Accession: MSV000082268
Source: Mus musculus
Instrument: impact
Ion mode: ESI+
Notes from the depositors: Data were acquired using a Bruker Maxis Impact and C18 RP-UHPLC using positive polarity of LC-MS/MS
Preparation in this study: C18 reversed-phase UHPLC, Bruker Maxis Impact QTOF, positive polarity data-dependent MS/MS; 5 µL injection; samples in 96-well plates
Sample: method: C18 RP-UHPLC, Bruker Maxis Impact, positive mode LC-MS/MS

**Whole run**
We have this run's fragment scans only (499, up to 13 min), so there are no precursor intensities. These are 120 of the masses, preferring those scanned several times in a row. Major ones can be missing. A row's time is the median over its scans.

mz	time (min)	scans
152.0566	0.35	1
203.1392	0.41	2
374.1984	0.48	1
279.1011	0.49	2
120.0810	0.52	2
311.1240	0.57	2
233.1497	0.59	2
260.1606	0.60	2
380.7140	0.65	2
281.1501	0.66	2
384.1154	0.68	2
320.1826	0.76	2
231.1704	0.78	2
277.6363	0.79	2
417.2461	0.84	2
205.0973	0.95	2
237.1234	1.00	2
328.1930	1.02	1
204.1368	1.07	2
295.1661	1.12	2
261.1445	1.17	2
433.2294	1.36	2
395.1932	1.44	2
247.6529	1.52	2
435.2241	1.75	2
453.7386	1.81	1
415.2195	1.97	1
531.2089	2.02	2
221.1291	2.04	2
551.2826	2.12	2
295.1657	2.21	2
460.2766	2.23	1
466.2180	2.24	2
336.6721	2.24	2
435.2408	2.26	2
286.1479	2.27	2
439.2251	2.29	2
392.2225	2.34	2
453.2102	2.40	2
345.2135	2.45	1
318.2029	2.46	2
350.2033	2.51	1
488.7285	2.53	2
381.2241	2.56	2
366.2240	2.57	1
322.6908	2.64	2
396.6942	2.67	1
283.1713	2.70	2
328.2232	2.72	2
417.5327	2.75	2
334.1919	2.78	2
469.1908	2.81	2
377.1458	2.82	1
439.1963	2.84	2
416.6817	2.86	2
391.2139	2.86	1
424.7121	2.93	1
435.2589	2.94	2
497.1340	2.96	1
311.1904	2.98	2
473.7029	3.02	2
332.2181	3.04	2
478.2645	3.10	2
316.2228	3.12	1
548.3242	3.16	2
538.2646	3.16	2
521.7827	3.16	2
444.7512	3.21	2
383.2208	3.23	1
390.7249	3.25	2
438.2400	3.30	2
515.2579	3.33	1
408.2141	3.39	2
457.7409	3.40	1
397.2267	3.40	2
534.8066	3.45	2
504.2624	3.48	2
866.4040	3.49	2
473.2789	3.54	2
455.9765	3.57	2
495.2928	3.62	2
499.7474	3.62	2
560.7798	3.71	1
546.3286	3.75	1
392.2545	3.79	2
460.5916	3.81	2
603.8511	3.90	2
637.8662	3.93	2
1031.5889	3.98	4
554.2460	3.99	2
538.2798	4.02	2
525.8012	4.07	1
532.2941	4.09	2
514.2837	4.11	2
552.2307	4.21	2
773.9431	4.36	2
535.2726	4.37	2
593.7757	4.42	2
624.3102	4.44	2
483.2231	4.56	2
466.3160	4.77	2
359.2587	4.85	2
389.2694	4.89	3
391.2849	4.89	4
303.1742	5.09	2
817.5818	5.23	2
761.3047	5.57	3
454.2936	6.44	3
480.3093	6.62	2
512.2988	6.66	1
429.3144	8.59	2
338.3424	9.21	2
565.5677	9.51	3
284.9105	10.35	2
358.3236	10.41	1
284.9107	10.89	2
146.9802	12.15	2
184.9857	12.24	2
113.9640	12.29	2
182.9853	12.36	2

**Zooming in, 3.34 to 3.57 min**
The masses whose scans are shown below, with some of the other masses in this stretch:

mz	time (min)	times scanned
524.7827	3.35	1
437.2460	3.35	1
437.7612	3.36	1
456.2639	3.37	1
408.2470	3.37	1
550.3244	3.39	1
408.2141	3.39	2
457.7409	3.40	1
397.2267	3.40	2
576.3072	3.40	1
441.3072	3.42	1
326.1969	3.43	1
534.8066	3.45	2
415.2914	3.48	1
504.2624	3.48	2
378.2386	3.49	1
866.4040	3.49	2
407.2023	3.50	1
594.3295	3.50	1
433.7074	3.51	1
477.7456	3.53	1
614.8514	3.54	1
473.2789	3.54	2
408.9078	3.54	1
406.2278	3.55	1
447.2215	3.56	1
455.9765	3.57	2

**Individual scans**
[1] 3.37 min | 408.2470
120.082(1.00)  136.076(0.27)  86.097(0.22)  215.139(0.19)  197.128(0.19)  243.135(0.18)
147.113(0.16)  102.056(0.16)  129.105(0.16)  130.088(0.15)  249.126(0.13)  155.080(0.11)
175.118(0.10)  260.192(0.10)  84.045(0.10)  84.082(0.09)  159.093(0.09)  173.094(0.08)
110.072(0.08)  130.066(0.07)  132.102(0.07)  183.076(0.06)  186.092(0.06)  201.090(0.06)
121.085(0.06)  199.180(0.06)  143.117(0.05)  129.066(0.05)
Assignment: Fragments with one fitting formula: 147.113 C6H15N2O2+, 136.076 C8H10NO+, 132.102 C6H14NO2+, 129.066 C5H9N2O2+, 110.072 C5H8N3+. Commonly read as 136.076 (tyrosine immonium), though other structures fit. No confident formula. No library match.

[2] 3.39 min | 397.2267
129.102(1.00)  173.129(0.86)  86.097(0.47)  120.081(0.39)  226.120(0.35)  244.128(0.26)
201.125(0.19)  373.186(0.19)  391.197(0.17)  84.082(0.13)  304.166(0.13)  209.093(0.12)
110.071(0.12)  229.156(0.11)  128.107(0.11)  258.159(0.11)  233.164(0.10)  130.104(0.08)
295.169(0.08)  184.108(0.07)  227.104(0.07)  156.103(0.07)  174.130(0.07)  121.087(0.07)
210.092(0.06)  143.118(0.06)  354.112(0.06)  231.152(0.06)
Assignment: Fragments with one fitting formula: 173.129 C8H17N2O2+, 143.118 C7H15N2O+, 86.097 C5H12N+. Commonly read as 86.097 (leucine or isoleucine immonium), though other structures fit. No confident formula. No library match.

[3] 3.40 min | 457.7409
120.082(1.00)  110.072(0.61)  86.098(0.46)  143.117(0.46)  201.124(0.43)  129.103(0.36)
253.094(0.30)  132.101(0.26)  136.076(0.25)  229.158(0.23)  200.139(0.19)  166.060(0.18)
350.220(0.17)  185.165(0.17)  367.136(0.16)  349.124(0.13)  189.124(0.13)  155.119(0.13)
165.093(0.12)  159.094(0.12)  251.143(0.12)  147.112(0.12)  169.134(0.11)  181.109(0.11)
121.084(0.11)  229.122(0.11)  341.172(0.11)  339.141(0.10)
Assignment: Fragments with one fitting formula: 169.134 C9H17N2O+, 136.076 C8H10NO+, 110.072 C5H8N3+. Commonly read as 136.076 (tyrosine immonium), 110.072 (histidine immonium), though other structures fit. No confident formula. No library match.

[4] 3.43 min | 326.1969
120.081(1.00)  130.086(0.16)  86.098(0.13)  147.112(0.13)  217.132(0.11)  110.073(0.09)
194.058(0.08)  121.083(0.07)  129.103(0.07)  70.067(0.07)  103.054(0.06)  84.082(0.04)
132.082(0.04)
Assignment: Formula candidates: C17H28NO5+ 0.56. Under C17H28NO5+: assigned ions: 132.082 C9H10N+, 130.086 C6H12NO2+, 103.054 C8H7+, 84.082 C5H10N+. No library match.

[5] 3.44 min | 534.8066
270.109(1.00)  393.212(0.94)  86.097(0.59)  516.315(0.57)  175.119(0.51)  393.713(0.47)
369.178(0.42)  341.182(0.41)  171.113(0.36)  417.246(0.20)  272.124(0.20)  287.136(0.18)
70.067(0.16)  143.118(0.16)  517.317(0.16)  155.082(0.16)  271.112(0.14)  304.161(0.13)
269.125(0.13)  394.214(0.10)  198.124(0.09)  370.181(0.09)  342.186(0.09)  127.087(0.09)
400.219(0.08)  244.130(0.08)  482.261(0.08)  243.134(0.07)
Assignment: Fragments with one fitting formula: 171.113 C8H15N2O2+, 155.082 C7H11N2O2+, 143.118 C7H15N2O+, 127.087 C6H11N2O+. No confident formula. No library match.

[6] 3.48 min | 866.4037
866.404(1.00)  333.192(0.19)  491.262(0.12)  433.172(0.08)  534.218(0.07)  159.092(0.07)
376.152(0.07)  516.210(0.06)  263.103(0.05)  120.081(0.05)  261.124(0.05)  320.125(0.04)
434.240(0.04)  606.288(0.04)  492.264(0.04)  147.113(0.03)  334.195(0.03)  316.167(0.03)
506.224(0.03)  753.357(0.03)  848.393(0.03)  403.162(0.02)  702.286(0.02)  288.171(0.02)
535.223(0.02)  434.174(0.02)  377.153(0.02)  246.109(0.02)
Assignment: Tentative composition C41H56N9O12+. Estimated probability 0.64.
Peak assignments:
- 147.113 C6H15N2O2+
- 159.092 C10H11N2+
- 246.109 C9H16N3O5+
- 261.124 C14H17N2O3+
- 263.103 C13H15N2O4+
- 288.171 C16H22N3O2+
- 333.192 C17H25N4O3+
- 491.262 C23H35N6O6+
- 606.288 C27H40N7O9+
- 702.286 C30H40N9O11+
- 753.357 C36H49N8O10+
- 848.393 C41H54N9O11+ loss of H2O
- 866.404 C41H56N9O12+ (precursor)

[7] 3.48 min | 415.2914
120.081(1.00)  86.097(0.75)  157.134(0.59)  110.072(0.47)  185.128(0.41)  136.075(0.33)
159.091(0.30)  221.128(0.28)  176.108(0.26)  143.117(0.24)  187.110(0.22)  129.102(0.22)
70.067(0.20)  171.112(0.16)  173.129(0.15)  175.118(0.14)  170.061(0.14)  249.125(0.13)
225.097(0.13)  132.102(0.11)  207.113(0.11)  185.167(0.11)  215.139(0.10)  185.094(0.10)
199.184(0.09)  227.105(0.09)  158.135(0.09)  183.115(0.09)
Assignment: Tentative composition C20H39N4O5+. Estimated probability 0.68.
Peak assignments:
- 86.097 C5H12N+
- 110.072 C5H8N3+
- 132.102 C6H14NO2+
- 136.075 C8H10NO+
- 157.134 C8H17N2O+
- 159.091 C10H11N2+
- 170.061 C11H8NO+
- 173.129 C8H17N2O2+
- 175.118 C6H15N4O2+
- 176.108 C11H14NO+
- 185.128 C9H17N2O2+
- 187.110 C11H13N3+•
- 207.113 C11H15N2O2+
- 215.139 C10H19N2O3+
- 221.128 C12H17N2O2+

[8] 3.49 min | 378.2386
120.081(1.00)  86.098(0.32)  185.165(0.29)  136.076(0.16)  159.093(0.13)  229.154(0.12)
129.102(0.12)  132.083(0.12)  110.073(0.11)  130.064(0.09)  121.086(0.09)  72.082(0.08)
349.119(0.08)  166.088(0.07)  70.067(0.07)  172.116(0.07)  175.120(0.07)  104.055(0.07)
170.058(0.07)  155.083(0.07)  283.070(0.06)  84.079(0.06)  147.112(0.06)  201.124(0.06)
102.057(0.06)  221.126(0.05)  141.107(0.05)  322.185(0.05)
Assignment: C20H32N3O4+; most likely C20H31N3O4 as [M+H]+. No structure assigned. This scan alone may not settle the call. Estimated probability 0.72.
Possible structures for C20H31N3O4 [M+H]+ (probability):
- Leu-Val-Phe, CC(C)CC(N)C(=O)NC(C(=O)NC(Cc1ccccc1)C(=O)O)C(C)C 0.11
- Val-Leu-Phe, CC(C)CC(NC(=O)C(N)C(C)C)C(=O)NC(Cc1ccccc1)C(=O)O 0.07
- Phe-Val-Ile, CCC(C)C(NC(=O)C(NC(=O)C(N)Cc1ccccc1)C(C)C)C(=O)O 0.05
- Val-Phe-Ile, CCC(C)C(NC(=O)C(Cc1ccccc1)NC(=O)C(N)C(C)C)C(=O)O 0.04
- none of these 0.73
Peak assignments:
- 136.076 C8H10NO+
- 147.112 C6H15N2O2+
- 185.165 C10H21N2O+
- 201.124 C9H17N2O3+

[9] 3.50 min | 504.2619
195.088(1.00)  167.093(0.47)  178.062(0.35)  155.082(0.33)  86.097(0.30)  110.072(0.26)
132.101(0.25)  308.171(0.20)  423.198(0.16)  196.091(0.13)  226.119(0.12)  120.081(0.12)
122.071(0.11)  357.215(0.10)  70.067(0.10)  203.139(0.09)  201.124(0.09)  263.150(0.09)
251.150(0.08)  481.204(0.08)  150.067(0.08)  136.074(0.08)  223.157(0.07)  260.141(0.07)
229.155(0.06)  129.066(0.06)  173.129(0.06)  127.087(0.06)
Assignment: Fragments with one fitting formula: 167.093 C7H11N4O+, 155.082 C7H11N2O2+, 129.066 C5H9N2O2+, 127.087 C6H11N2O+, 110.072 C5H8N3+. Commonly read as 110.072 (histidine immonium), though other structures fit. No confident formula. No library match.

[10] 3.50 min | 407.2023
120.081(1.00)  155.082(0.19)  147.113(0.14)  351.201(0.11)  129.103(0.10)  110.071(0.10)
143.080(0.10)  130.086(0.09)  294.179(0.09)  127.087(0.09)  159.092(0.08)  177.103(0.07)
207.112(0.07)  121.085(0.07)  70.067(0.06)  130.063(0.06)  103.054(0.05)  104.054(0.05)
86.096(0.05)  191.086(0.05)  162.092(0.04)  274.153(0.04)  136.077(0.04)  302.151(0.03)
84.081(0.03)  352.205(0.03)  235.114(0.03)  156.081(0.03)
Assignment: Fragments with one fitting formula: 159.092 C10H11N2+, 155.082 C7H11N2O2+, 147.113 C6H15N2O2+, 130.086 C6H12NO2+, 127.087 C6H11N2O+, 110.071 C5H8N3+, 103.054 C8H7+. Formula candidates: C17H31N2O9+ 0.19. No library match.

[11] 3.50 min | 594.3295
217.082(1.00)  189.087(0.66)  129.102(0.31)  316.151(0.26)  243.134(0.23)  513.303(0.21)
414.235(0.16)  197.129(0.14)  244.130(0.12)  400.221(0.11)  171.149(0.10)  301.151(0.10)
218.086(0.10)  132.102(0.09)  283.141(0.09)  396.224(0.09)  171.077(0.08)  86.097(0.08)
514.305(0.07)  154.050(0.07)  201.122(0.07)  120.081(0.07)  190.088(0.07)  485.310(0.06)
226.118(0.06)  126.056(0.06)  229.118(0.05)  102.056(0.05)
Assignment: Fragments with one fitting formula: 171.077 C7H11N2O3+, 154.050 C7H8NO3+, 132.102 C6H14NO2+, 126.056 C6H8NO2+. No confident formula. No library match.

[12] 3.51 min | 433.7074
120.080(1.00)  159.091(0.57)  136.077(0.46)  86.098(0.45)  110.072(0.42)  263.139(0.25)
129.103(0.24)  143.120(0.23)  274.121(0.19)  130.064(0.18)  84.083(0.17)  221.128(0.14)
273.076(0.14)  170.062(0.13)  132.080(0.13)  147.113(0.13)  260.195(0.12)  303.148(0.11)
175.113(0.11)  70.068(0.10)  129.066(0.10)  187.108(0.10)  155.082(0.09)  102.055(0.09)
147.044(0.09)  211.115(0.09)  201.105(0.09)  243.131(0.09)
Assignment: Fragments with one fitting formula: 155.082 C7H11N2O2+, 147.113 C6H15N2O2+, 132.080 C9H10N+, 129.066 C5H9N2O2+, 102.055 C4H8NO2+. No confident formula. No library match.

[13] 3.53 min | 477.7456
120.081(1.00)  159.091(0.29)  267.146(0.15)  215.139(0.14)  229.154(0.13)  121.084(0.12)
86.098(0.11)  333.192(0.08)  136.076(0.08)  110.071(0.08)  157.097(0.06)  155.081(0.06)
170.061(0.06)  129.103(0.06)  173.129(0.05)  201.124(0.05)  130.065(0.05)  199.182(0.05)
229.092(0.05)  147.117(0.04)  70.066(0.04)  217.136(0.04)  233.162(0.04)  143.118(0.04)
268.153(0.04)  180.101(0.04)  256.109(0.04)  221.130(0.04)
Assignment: Fragments with one fitting formula: 173.129 C8H17N2O2+, 157.097 C7H13N2O2+, 136.076 C8H10NO+, 110.071 C5H8N3+. No confident formula. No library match.

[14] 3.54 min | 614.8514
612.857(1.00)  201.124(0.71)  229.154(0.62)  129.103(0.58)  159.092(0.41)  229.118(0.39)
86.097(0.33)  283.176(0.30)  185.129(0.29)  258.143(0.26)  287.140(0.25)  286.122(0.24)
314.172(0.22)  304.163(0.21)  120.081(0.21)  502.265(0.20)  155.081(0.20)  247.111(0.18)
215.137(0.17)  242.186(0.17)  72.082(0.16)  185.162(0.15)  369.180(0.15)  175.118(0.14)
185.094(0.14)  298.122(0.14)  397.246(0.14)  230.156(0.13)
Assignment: Fragments with one fitting formula: 159.092 C10H11N2+. Commonly read as 159.092 (tryptophan immonium), though other structures fit. No confident formula. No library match.

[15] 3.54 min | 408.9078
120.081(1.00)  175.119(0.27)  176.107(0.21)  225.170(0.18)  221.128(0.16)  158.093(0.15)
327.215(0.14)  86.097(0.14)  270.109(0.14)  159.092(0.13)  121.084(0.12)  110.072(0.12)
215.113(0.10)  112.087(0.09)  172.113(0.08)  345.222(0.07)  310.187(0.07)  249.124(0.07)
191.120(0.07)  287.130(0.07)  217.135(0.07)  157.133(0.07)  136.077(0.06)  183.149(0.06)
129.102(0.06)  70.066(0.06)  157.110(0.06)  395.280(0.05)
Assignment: Fragments with one fitting formula: 159.092 C10H11N2+, 157.133 C8H17N2O+, 112.087 C5H10N3+. No confident formula. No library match.

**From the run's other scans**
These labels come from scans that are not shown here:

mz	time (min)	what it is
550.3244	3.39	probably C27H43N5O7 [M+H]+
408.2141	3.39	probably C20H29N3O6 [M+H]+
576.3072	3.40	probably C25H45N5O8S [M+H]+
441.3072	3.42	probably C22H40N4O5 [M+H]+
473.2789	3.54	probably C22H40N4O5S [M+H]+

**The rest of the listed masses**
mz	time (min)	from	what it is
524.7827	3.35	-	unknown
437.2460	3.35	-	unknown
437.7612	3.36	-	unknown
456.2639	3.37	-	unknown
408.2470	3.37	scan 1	unknown
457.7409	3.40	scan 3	unknown
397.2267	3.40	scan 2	unknown
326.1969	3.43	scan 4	unknown
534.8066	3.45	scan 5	unknown
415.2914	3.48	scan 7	tentatively C20H39N4O5+
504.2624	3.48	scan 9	unknown
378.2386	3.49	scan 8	probably C20H31N3O4 [M+H]+
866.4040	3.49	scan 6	tentatively C41H56N9O12+
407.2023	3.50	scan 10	unknown
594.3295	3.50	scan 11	unknown
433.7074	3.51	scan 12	unknown
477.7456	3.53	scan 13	unknown
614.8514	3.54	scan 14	unknown
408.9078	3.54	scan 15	unknown
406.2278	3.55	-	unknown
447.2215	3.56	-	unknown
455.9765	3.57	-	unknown